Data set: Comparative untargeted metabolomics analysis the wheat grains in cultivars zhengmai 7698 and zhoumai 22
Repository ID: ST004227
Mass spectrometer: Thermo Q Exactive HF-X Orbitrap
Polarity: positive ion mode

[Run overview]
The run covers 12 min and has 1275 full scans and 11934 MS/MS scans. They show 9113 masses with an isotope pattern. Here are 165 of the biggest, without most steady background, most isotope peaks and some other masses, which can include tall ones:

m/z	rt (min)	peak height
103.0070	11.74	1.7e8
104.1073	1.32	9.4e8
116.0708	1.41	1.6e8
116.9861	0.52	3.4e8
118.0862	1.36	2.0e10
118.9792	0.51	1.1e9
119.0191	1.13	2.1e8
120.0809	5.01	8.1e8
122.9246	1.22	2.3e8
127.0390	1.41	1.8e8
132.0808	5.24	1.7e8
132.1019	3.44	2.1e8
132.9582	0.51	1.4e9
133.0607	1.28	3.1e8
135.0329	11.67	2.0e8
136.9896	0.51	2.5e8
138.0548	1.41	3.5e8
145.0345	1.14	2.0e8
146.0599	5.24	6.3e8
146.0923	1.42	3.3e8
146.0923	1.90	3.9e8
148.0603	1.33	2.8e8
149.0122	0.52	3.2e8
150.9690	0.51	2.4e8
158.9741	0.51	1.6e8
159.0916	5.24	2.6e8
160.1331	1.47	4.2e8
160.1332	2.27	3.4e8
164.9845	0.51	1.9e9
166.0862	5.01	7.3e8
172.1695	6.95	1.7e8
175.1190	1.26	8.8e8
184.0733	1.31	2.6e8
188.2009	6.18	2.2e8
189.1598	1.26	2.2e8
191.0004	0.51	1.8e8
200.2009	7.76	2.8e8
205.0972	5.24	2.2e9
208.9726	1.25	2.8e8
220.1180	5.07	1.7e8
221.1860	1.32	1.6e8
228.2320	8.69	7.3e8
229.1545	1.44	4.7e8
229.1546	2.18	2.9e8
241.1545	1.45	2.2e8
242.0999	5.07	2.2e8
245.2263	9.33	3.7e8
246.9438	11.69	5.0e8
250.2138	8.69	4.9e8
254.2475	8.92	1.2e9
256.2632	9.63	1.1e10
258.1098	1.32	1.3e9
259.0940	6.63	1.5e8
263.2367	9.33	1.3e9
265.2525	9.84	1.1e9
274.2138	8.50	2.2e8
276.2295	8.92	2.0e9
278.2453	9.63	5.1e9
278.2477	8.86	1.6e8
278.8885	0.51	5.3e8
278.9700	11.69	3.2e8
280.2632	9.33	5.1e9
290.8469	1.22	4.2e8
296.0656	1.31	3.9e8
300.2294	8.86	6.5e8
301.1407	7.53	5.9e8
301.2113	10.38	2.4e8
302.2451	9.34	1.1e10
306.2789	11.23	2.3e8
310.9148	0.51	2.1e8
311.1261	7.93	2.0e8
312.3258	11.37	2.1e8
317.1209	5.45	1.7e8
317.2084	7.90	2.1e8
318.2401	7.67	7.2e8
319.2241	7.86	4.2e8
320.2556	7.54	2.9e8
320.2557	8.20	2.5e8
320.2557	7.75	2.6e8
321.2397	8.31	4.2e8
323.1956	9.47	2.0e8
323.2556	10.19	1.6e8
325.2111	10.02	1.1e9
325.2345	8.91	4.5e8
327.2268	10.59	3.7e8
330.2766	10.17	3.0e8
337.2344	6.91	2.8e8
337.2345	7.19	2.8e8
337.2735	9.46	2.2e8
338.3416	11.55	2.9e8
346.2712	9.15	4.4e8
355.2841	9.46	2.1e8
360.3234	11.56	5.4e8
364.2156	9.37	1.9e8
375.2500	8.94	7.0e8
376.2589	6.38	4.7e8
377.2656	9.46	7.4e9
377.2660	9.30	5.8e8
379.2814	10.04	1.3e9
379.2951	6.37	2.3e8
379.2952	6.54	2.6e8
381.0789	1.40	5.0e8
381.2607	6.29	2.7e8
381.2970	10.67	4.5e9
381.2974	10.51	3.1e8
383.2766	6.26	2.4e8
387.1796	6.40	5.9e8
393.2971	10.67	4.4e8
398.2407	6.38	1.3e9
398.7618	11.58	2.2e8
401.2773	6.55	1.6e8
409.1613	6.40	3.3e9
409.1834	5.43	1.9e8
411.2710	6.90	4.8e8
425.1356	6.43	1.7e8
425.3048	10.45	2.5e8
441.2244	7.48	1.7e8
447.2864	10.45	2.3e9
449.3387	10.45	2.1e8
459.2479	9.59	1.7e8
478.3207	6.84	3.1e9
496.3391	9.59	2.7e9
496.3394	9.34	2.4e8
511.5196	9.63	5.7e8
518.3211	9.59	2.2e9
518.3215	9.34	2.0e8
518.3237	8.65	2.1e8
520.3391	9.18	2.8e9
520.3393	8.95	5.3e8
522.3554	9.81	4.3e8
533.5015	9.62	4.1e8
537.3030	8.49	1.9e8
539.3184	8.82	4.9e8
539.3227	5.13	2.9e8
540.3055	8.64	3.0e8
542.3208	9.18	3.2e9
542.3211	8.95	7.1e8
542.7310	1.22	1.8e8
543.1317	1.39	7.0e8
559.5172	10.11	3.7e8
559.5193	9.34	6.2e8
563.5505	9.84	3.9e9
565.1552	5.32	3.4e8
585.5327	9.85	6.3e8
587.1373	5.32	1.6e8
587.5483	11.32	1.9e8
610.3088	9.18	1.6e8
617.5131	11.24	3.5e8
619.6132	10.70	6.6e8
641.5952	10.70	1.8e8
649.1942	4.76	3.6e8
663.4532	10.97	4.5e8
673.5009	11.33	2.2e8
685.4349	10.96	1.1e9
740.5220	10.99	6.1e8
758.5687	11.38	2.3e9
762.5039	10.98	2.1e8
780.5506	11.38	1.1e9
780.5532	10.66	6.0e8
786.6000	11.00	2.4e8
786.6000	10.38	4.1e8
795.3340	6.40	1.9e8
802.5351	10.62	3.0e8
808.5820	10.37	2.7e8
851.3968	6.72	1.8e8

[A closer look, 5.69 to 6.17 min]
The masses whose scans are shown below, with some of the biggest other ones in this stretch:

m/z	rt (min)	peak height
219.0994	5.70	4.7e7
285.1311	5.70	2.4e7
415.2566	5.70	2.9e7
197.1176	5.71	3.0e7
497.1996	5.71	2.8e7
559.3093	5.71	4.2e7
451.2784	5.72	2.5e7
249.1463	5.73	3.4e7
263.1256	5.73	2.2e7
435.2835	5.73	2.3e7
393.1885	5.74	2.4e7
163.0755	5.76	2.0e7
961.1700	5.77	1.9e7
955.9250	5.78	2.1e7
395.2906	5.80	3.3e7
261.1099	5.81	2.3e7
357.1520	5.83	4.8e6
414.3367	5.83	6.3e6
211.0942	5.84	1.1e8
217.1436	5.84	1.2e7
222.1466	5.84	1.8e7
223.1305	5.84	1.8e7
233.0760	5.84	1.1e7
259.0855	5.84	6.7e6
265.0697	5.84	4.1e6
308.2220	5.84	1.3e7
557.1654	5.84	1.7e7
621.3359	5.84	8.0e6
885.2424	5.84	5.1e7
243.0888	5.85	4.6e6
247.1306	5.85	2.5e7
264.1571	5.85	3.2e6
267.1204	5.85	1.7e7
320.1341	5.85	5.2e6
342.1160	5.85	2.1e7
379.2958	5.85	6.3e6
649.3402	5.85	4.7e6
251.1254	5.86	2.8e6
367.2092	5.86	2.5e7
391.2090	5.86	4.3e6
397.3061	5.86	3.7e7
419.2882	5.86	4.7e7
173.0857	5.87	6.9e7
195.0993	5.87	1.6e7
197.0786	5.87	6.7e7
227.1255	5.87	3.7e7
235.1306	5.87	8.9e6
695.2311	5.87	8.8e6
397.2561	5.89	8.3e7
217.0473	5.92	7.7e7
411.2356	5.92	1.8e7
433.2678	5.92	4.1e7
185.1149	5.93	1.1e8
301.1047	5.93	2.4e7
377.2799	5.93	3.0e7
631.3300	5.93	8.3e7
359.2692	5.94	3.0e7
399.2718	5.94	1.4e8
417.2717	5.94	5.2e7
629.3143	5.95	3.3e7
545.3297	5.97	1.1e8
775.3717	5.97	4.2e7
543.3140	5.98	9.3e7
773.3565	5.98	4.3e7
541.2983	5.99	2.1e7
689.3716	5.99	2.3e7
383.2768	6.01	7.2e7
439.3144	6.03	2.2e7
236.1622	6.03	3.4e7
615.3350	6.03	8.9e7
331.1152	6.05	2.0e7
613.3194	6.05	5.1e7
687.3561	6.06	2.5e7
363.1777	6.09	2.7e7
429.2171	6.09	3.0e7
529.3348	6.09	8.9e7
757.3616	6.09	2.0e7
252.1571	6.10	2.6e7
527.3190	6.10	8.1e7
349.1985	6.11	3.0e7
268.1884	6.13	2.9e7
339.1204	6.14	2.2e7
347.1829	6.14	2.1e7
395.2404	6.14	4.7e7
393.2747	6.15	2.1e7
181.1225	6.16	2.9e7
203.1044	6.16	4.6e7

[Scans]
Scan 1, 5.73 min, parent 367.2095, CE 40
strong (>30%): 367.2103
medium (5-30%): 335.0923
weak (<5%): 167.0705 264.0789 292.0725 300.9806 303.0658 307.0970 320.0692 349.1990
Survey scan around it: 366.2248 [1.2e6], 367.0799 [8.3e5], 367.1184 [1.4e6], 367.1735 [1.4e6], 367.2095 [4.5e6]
Mass differences fit H2O to 349.1990. Formula: undetermined. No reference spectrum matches.

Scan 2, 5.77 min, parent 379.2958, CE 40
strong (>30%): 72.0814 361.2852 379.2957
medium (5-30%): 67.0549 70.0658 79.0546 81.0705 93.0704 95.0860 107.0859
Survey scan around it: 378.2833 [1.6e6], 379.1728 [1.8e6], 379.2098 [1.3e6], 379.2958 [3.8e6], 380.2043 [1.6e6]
Composition C22H39N2O3+; not identified further. Estimated probability 1.00.
Fragment ions: 67.0549 = C5H7+; 70.0658 = C4H8N+; 72.0814 = C4H10N+; 79.0546 = C6H7+; 81.0705 = C6H9+; 93.0704 = C7H9+; 95.0860 = C7H11+; 107.0859 = C8H11+; 361.2852 = C22H37N2O2+ loss of H2O; 379.2957 = precursor

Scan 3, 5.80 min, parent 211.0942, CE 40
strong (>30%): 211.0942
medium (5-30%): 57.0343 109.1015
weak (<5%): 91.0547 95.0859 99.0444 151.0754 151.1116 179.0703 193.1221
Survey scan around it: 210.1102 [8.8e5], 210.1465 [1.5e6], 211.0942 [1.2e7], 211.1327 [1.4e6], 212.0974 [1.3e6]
Ion C9H16NaO4+, likely [M+Na]+ of C9H16O4; structure open. Estimated probability 0.78.
Fragment ions: 57.0343 = C3H5O+ loss of C6H11NaO3; 91.0547 = C7H7+; 95.0859 = C7H11+ loss of C2H5NaO4; 99.0444 = C5H7O2+ loss of C4H9NaO2; 109.1015 = C8H13+ loss of CH3NaO4; 151.0754 = C9H11O2+; 211.0942 = precursor

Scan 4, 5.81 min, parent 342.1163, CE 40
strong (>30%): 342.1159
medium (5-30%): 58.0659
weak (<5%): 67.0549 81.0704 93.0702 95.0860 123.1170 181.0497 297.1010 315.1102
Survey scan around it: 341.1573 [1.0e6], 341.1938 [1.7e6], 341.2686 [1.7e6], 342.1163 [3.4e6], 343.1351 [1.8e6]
Ion C13H21NNaO8+, likely [M+Na]+ of C13H21NO8; structure open. This ion alone may not settle the call. Estimated probability 0.85.
Fragment ions: 58.0659 = C3H8N+; 67.0549 = C5H7+; 81.0704 = C6H9+; 93.0702 = C7H9+; 95.0860 = C7H11+; 123.1170 = C9H15+; 181.0497 = C9H9O4+; 342.1159 = precursor

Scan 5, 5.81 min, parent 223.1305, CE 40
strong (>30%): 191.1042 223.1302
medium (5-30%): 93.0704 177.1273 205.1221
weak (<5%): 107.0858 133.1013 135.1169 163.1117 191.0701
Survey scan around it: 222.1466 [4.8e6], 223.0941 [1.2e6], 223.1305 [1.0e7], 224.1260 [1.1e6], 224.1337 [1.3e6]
Ion C11H20NaO3+, likely [M+Na]+ of C11H20O3; structure open. Estimated probability 0.88.
Fragment ions: 93.0704 = C7H9+; 107.0858 = C8H11+; 133.1013 = C10H13+; 135.1169 = C10H15+; 163.1117 = C11H15O+; 191.1042 = C10H16NaO2+ loss of CH4O; 223.1302 = precursor

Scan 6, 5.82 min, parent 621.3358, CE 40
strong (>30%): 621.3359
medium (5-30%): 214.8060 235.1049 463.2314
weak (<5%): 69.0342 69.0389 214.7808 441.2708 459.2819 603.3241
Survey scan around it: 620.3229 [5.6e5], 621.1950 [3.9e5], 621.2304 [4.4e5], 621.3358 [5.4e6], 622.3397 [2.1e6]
Small ions: 69.0342 C4H5O+. Formula: undetermined. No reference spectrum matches.

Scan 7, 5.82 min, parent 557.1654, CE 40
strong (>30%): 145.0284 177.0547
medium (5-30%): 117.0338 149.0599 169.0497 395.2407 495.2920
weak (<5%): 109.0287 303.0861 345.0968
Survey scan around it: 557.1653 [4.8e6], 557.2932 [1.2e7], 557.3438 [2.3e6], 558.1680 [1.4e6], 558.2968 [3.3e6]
Composition C28H29O12+; not identified further. Estimated probability 0.91. Class: Cinnamic acids and derivatives.
Fragment ions: 109.0287 = C6H5O2+; 117.0338 = C8H5O+; 145.0284 = C9H5O2+; 149.0599 = C9H9O2+; 169.0497 = C8H9O4+; 177.0547 = C10H9O3+; 303.0861 = C16H15O6+; 345.0968 = C18H17O7+

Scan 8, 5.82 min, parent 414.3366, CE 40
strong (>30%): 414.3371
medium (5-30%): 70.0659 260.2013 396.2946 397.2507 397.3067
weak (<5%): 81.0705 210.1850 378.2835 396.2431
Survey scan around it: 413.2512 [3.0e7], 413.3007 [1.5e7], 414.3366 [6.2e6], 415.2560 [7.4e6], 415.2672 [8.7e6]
Best ion formula, uncertain: C27H44NO2+. Estimated probability 0.86. The spectrum may be mixed.
Fragment ions: 70.0659 = C4H8N+; 81.0705 = C6H9+; 210.1850 = C13H24NO+; 260.2013 = C17H26NO+ loss of C10H18O; 414.3371 = precursor

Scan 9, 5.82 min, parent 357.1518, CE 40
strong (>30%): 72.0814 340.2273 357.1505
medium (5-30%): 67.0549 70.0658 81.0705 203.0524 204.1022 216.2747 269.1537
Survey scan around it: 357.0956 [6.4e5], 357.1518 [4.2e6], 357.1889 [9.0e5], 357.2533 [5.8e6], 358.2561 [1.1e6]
Small ions: 81.0705 C6H9+, 72.0814 C4H10N+, 70.0658 C4H8N+, 67.0549 C5H7+. Formula: undetermined. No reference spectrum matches. The spectrum may be mixed.

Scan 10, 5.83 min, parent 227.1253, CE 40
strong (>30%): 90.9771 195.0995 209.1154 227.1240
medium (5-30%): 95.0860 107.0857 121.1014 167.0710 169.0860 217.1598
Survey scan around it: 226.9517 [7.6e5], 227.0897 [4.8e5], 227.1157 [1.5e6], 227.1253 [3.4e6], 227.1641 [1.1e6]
Mass differences fit H2O to 209.1154, CH4O to 195.0995. Small ions: 167.0710 C9H11O3+. Formula: undetermined. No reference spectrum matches. The spectrum may be mixed.

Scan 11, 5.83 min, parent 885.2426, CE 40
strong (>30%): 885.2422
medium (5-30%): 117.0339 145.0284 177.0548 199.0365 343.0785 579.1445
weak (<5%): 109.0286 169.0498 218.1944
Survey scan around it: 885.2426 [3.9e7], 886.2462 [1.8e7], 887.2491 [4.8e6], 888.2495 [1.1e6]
Tentatively COc1cc(C=CC(=O)OCC2OC(COC(C)=O)(OC3OC(COC(C)=O)C(OC(C)=O)C(O)C3OC(C)=O)C(OC(=O)C=Cc3ccc(O)c(OC)c3)C2O)ccc1O or a related isomer (C40H46O21, [M+Na]+). Estimated probability 0.53. Class: Carboxylic acids and derivatives.
Fragment ions: 109.0286 = C6H5O2+; 117.0339 = C8H5O+; 145.0284 = C9H5O2+; 169.0498 = C8H9O4+; 177.0548 = C10H9O3+; 199.0365 = C10H8NaO3+; 343.0785 = C16H16NaO7+; 885.2422 = precursor

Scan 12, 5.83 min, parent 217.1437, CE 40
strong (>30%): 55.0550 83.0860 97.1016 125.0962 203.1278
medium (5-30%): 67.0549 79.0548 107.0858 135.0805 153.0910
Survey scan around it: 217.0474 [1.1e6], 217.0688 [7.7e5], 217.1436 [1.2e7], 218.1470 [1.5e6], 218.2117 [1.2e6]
Composition C11H21O4+; not identified further. Estimated probability 1.00.
Fragment ions: 55.0550 = C4H7+ loss of C7H14O4; 67.0549 = C5H7+ loss of C6H14O4; 79.0548 = C6H7+; 83.0860 = C6H11+ loss of C5H10O4; 97.1016 = C7H13+ loss of C4H8O4; 107.0858 = C8H11+; 125.0962 = C8H13O+ loss of C3H8O3; 135.0805 = C9H11O+; 153.0910 = C9H13O2+; 203.1278 = C10H19O4+ loss of CH2

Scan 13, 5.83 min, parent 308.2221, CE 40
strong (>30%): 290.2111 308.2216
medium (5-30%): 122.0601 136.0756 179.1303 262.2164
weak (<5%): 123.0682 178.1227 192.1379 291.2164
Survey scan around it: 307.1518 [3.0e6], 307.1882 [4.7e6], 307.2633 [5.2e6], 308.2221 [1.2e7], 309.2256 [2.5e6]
Ion C18H30NO3+, likely [M+H]+ of C18H29NO3; structure open.

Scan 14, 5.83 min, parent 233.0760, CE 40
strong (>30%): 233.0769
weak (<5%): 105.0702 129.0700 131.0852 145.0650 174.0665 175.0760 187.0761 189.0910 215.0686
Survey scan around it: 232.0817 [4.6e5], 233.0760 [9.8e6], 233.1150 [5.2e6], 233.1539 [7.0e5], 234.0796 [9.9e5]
Elutes with scan 3, and together they fit one molecule, C9H16O4, as [M+Na]+ there and [M+2Na-H]+ here. Going by this scan only: Small ions: 129.0700 C10H9+, 105.0702 C8H9+. Formula: undetermined. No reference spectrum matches.

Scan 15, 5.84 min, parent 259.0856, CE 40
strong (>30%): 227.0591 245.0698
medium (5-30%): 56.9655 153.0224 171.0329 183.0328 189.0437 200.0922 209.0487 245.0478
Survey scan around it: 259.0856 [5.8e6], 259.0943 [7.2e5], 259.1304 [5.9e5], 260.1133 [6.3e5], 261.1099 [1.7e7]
Reads as metal adduct ion. Estimated probability 0.89.

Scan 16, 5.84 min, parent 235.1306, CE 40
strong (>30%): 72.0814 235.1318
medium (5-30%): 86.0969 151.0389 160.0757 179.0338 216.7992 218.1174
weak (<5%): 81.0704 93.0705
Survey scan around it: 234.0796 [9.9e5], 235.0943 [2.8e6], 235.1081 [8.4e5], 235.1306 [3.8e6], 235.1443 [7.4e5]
Small ions: 93.0705 C7H9+, 86.0969 C5H12N+, 81.0704 C6H9+, 72.0814 C4H10N+. Formula: undetermined. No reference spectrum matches. The spectrum may be mixed.

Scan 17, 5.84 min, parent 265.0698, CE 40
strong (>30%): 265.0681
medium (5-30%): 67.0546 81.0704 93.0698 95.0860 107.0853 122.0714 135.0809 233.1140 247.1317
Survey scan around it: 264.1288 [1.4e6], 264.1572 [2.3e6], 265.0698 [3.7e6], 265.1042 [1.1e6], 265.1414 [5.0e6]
Composition C12H10N4NaO2+; not identified further. This ion alone may not settle the call. The spectrum may be mixed.

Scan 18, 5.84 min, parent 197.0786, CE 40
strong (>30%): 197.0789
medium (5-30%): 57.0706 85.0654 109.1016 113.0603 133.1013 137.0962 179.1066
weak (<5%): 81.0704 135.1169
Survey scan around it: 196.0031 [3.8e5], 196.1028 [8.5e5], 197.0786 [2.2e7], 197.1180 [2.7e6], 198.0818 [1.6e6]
Best ion formula, uncertain: C8H14NaO4+. Estimated probability 0.59.
Fragment ions: 57.0706 = C4H9+ loss of C4H5NaO4; 81.0704 = C6H9+ loss of C2H5NaO4; 85.0654 = C5H9O+ loss of C3H5NaO3; 113.0603 = C6H9O2+ loss of C2H5NaO2; 197.0789 = precursor

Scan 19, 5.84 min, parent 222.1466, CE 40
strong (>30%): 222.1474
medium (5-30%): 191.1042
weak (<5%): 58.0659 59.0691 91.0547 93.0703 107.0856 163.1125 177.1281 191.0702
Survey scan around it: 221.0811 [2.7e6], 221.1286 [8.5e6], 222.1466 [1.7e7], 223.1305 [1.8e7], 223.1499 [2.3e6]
Best ion formula, uncertain: C11H21NNaO2+. Estimated probability 0.66.
Fragment ions: 58.0659 = C3H8N+ loss of C8H13NaO2; 91.0547 = C7H7+; 107.0856 = C8H11+; 191.1042 = C10H16NaO2+ loss of CH5N; 222.1474 = precursor

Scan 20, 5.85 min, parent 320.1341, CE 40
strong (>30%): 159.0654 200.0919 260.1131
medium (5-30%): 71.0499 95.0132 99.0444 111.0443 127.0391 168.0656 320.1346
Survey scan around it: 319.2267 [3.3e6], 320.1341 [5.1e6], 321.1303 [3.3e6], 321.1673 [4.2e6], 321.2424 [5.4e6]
Comes out with scan 4, and the two masses fit one molecule, C13H21NO8, as [M+Na]+ there and [M+H]+ here. That would make the ion C13H22NO8+.
Fragment ions: 71.0499 = C4H7O+; 95.0132 = C5H3O2+; 99.0444 = C5H7O2+; 111.0443 = C6H7O2+; 127.0391 = C6H7O3+ loss of C7H15NO5; 159.0654 = C7H11O4+ loss of C6H11NO4; 168.0656 = C8H10NO3+ loss of C5H12O5; 200.0919 = C9H14NO4+ loss of C4H8O4; 260.1131 = C11H18NO6+ loss of C2H4O2; 320.1346 = precursor

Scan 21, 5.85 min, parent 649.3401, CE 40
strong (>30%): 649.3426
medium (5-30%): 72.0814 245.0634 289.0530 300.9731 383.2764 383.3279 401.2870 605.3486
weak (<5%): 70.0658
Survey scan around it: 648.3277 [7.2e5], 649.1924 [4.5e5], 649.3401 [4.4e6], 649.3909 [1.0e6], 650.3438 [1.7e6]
Small ions: 72.0814 C4H10N+, 70.0658 C4H8N+. Formula: undetermined. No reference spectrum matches.

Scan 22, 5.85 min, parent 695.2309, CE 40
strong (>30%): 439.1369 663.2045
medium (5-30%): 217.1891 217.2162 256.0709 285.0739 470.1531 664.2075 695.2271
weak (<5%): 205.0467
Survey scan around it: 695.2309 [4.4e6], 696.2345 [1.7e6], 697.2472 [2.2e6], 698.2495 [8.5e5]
Ion C34H40NaO14+, likely [M+Na]+ of C34H40O14; structure open. Estimated probability 0.80.
Fragment ions: 217.2162 = C13H29O2+; 285.0739 = C14H14NaO5+; 439.1369 = C22H24NaO8+; 663.2045 = C33H36NaO13+ loss of CH4O; 695.2271 = precursor

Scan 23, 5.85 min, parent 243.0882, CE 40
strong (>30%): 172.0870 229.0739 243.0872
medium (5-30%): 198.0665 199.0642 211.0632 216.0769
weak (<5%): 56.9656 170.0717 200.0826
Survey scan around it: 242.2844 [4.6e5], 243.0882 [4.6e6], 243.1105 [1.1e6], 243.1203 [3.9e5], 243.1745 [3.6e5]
Composition C12H11N4O2+; not identified further. Estimated probability 0.98. Class: Pteridines and derivatives. This scan alone may not settle the call.
Fragment ions: 170.0717 = C10H8N3+ loss of C2H3NO2; 172.0870 = C10H10N3+ loss of C2HNO2; 198.0665 = C11H8N3O+ loss of CH3NO; 200.0826 = C11H10N3O+ loss of HNCO; 216.0769 = C11H10N3O2+ loss of HCN; 243.0872 = precursor

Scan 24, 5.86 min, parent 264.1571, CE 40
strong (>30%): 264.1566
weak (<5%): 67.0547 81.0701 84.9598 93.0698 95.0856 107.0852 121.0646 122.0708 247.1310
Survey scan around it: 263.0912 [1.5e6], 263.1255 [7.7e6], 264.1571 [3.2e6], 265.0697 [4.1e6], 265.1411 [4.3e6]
Composition C13H23NNaO3+; not identified further. This ion alone may not settle the call. Estimated probability 0.93.
Fragment ions: 67.0547 = C5H7+ loss of C8H16NNaO3; 81.0701 = C6H9+ loss of C7H14NNaO3; 93.0698 = C7H9+ loss of C6H14NNaO3; 95.0856 = C7H11+ loss of C6H12NNaO3; 107.0852 = C8H11+ loss of C5H12NNaO3; 121.0646 = C8H9O+; 247.1310 = C13H20NaO3+ loss of NH3; 264.1566 = precursor

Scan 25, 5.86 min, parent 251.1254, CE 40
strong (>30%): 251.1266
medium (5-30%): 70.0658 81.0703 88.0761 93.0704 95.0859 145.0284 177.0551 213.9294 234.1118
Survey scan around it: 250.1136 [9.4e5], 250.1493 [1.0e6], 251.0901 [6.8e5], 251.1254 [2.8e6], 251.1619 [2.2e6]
Small ions: 95.0859 C7H11+, 93.0704 C7H9+, 88.0761 C4H10NO+, 81.0703 C6H9+, 70.0658 C4H8N+. Formula: undetermined. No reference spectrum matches. The spectrum may be mixed.

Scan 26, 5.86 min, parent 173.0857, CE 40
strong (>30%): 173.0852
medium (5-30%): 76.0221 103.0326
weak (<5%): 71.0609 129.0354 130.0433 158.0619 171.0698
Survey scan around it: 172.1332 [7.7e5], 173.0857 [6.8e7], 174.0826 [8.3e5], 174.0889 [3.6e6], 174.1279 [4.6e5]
Likely 3-N,3-N,5-N,5-N-tetramethyl-1,2,4-thiadiazole-3,5-diamine, CN(C)c1nsc(N(C)C)n1 (C6H12N4S, [M+H]+). Estimated probability 0.75. Class: Organonitrogen compounds.
Chance of each structure for C6H12N4S [M+H]+: 3-N,3-N,5-N,5-N-tetramethyl-1,2,4-thiadiazole-3,5-diamine, CN(C)c1nsc(N(C)C)n1, p=0.75; something else, p=0.25
Fragment ions: 71.0609 = C3H7N2+ loss of C3H6N2S; 76.0221 = C2H6NS+ loss of C4H7N3; 103.0326 = C3H7N2S+ loss of C3H6N2; 130.0433 = C4H8N3S+ loss of C2H5N; 173.0852 = precursor

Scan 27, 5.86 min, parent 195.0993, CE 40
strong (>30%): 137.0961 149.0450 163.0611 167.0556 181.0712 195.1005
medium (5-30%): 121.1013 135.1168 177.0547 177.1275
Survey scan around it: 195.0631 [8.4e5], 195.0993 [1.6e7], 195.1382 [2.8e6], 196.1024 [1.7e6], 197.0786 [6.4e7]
Best ion formula, uncertain: C9H16NaO3+. May be an in-source fragment. Much of the strong signal is not assigned to this ion.

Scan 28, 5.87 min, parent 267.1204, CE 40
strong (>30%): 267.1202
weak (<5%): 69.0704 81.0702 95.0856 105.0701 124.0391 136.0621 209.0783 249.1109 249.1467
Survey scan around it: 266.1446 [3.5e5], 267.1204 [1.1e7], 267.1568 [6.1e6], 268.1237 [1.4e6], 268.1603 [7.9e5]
Ion C12H20NaO5+, likely [M+Na]+ of C12H20O5; structure open. Estimated probability 0.78.
Fragment ions: 69.0704 = C5H9+ loss of C7H11NaO5; 81.0702 = C6H9+ loss of C6H11NaO5; 95.0856 = C7H11+ loss of C5H9NaO5; 105.0701 = C8H9+; 209.0783 = C9H14NaO4+ loss of C3H6O; 249.1109 = C12H18NaO4+ loss of H2O; 267.1202 = precursor

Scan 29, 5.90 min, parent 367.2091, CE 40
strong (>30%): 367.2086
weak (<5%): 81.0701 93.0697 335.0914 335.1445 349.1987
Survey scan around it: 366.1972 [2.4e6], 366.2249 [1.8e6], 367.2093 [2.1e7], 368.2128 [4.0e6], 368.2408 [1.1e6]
Composition C18H32NaO6+; not identified further. Estimated probability 0.96.
Chance of each structure for C18H32O6 [M+Na]+: delta14-10-PhytoF, CCC(O)C=CC1OC(C(O)CCCCCCCC(=O)O)CC1O, p=0.28; Gliomasolide D, CC(O)CCCC1CCCCCC(O)CC(O)C(O)C=CC(=O)O1, p=0.07; something else, p=0.65
Fragment ions: 81.0701 = C6H9+; 93.0697 = C7H9+; 349.1987 = C18H30NaO5+ loss of H2O; 367.2086 = precursor

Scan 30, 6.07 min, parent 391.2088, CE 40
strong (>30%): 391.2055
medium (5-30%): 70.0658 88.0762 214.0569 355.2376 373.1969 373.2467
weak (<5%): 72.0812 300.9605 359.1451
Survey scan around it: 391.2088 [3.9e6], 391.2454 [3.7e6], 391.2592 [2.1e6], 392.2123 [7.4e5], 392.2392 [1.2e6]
Small ions: 88.0762 C4H10NO+, 72.0812 C4H10N+, 70.0658 C4H8N+. Formula: undetermined. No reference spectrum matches. The spectrum may be mixed.

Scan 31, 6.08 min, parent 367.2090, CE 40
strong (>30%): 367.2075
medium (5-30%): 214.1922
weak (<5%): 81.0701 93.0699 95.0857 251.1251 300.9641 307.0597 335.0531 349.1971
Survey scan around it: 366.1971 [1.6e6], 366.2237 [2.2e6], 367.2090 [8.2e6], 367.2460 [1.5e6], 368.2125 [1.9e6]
Small ions: 95.0857 C7H11+, 93.0699 C7H9+, 81.0701 C6H9+. Formula: undetermined. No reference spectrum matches.

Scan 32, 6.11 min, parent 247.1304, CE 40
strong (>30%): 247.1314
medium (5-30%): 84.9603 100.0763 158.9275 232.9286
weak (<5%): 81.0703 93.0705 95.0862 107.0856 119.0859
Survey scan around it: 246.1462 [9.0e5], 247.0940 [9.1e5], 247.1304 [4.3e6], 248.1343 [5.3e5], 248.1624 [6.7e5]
Ion C13H20NaO3+, likely [M+Na]+ of C13H20O3; structure open. Estimated probability 0.73.
Chance of each structure for C13H20O3 [M+Na]+: Methyl jasmonate, CCC=CCC1C(=O)CCC1CC(=O)OC, p=0.08; 2-[(1R,2R)-2-[(Z)-hex-2-enyl]-3-oxocyclopentyl]acetic acid, CCCC=CCC1C(=O)CCC1CC(=O)O, p=0.03; something else, p=0.89
Fragment ions: 81.0703 = C6H9+ loss of C7H11NaO3; 93.0705 = C7H9+ loss of C6H11NaO3; 95.0862 = C7H11+ loss of C6H9NaO3; 107.0856 = C8H11+ loss of C5H9NaO3; 119.0859 = C9H11+ loss of C4H9NaO3; 247.1314 = precursor

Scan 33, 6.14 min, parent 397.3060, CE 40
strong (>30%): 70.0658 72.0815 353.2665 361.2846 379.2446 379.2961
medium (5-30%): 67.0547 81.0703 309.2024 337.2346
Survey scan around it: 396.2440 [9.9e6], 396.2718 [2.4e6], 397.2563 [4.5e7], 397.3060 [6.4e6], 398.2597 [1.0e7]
Best ion formula, uncertain: C22H41N2O4+. Estimated probability 0.51. The spectrum may be mixed.
Fragment ions: 67.0547 = C5H7+; 70.0658 = C4H8N+; 72.0815 = C4H10N+; 81.0703 = C6H9+; 361.2846 = C22H37N2O2+ loss of 2 H2O; 379.2961 = C22H39N2O3+ loss of H2O

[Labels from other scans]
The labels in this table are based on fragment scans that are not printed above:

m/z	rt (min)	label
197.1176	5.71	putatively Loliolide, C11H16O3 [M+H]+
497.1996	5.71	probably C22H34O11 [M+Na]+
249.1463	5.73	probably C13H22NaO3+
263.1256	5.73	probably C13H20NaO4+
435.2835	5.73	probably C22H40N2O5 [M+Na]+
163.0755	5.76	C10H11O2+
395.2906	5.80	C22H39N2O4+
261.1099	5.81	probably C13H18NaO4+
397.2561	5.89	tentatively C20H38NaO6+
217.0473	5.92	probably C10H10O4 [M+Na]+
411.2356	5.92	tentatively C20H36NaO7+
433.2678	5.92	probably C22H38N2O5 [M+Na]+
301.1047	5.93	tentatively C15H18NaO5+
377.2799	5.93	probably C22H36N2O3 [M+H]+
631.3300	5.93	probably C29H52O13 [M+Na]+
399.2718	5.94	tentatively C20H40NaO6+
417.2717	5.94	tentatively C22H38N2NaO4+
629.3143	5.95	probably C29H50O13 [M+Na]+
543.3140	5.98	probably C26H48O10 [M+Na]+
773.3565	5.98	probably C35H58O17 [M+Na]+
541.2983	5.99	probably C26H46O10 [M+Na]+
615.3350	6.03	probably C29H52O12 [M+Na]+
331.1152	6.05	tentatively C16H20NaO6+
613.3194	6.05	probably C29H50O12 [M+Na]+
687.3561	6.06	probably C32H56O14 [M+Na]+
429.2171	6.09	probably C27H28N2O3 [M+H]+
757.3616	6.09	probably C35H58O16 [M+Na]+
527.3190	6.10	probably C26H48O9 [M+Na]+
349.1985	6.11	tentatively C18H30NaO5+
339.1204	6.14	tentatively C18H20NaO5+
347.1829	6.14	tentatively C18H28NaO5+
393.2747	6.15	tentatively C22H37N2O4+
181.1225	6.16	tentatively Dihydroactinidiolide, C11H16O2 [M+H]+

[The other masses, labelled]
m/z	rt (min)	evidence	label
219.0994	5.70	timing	probably [M+Na]+ of the molecule that gives 197.1176 (putatively Loliolide)
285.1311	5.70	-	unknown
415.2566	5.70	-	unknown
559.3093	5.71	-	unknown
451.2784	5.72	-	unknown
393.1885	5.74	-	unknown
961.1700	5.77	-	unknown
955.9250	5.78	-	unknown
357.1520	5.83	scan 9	unknown
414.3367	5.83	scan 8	tentatively C27H44NO2+ (the spectrum may be mixed)
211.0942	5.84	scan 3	probably C9H16O4 [M+Na]+
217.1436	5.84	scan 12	C11H21O4+
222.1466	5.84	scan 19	tentatively C11H21NNaO2+
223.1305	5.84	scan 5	probably C11H20O3 [M+Na]+
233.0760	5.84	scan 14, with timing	probably [M+2Na-H]+ of the molecule that gives 211.0942 (C9H16O4)
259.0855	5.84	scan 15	probably a metal adduct ion
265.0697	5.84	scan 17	probably C12H10N4NaO2+ (the spectrum may be mixed)
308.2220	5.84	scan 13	probably C18H29NO3 [M+H]+
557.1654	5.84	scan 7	C28H29O12+
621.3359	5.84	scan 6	unknown
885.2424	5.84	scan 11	tentatively COc1cc(C=CC(=O)OCC2OC(COC(C)=O)(OC3OC(COC(C)=O)C(OC(C)=O)C(O)C3OC(C)=O)C(OC(=O)C=Cc3ccc(O)c(OC)c3)C2O)ccc1O or an isomer, C40H46O21 [M+Na]+
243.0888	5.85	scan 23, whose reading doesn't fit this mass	unknown
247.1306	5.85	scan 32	probably C13H20O3 [M+Na]+
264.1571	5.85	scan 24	probably C13H23NNaO3+
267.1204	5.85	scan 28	probably C12H20O5 [M+Na]+
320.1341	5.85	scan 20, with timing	probably [M+H]+ of the molecule that gives 342.1160 (C13H21NO8)
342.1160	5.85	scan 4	probably C13H21NO8 [M+Na]+
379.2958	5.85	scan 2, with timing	probably [M+H-H2O]+ of the molecule that gives 397.3061 (tentatively C22H40N2O4)
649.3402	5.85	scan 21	unknown
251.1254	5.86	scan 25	unknown
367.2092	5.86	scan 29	C18H32NaO6+
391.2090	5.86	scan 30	unknown
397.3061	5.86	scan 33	tentatively C22H41N2O4+ (the spectrum may be mixed), which with 419.2882 and 379.2958 fits [M+H]+ of C22H40N2O4
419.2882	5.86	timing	probably [M+Na]+ of the molecule that gives 397.3061 (tentatively C22H40N2O4)
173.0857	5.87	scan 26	likely 3-N,3-N,5-N,5-N-tetramethyl-1,2,4-thiadiazole-3,5-diamine, C6H12N4S [M+H]+
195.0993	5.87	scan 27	tentatively C9H16NaO3+ (the spectrum may be mixed)
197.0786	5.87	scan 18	tentatively C8H14NaO4+
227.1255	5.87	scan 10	unknown
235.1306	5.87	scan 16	unknown
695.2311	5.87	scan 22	probably C34H40O14 [M+Na]+
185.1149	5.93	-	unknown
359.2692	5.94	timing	probably [M+H-H2O]+ of the molecule that gives 377.2799 (C22H36N2O3)
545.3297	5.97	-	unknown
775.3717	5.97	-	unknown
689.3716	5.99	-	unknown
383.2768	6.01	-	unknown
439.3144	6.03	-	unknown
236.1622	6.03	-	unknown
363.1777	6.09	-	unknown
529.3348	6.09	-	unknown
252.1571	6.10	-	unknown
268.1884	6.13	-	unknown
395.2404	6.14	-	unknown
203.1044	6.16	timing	probably [M+Na]+ of the molecule that gives 181.1225 (tentatively Dihydroactinidiolide)

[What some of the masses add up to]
- At 5.71 min, 2 masses probably come from one molecule, putatively Loliolide (C11H16O3): 197.1176 [M+H]+ and 219.0994 [M+Na]+.
- At 5.84 min, 2 masses probably come from one molecule, C9H16O4: 211.0942 [M+Na]+ and 233.0760 [M+2Na-H]+.
- At 5.85 min, 2 masses probably come from one molecule, C13H21NO8: 342.1160 [M+Na]+ and 320.1341 [M+H]+.
- At 5.86 min, 3 masses probably come from one molecule, C22H40N2O4: 397.3061 [M+H]+, 419.2882 [M+Na]+ and 379.2958 [M+H-H2O]+.
- At 5.93 min, 2 masses probably come from one molecule, C22H36N2O3: 377.2799 [M+H]+ and 359.2692 [M+H-H2O]+.
- At 6.16 min, 2 masses probably come from one molecule, tentatively Dihydroactinidiolide (C11H16O2): 181.1225 [M+H]+ and 203.1044 [M+Na]+.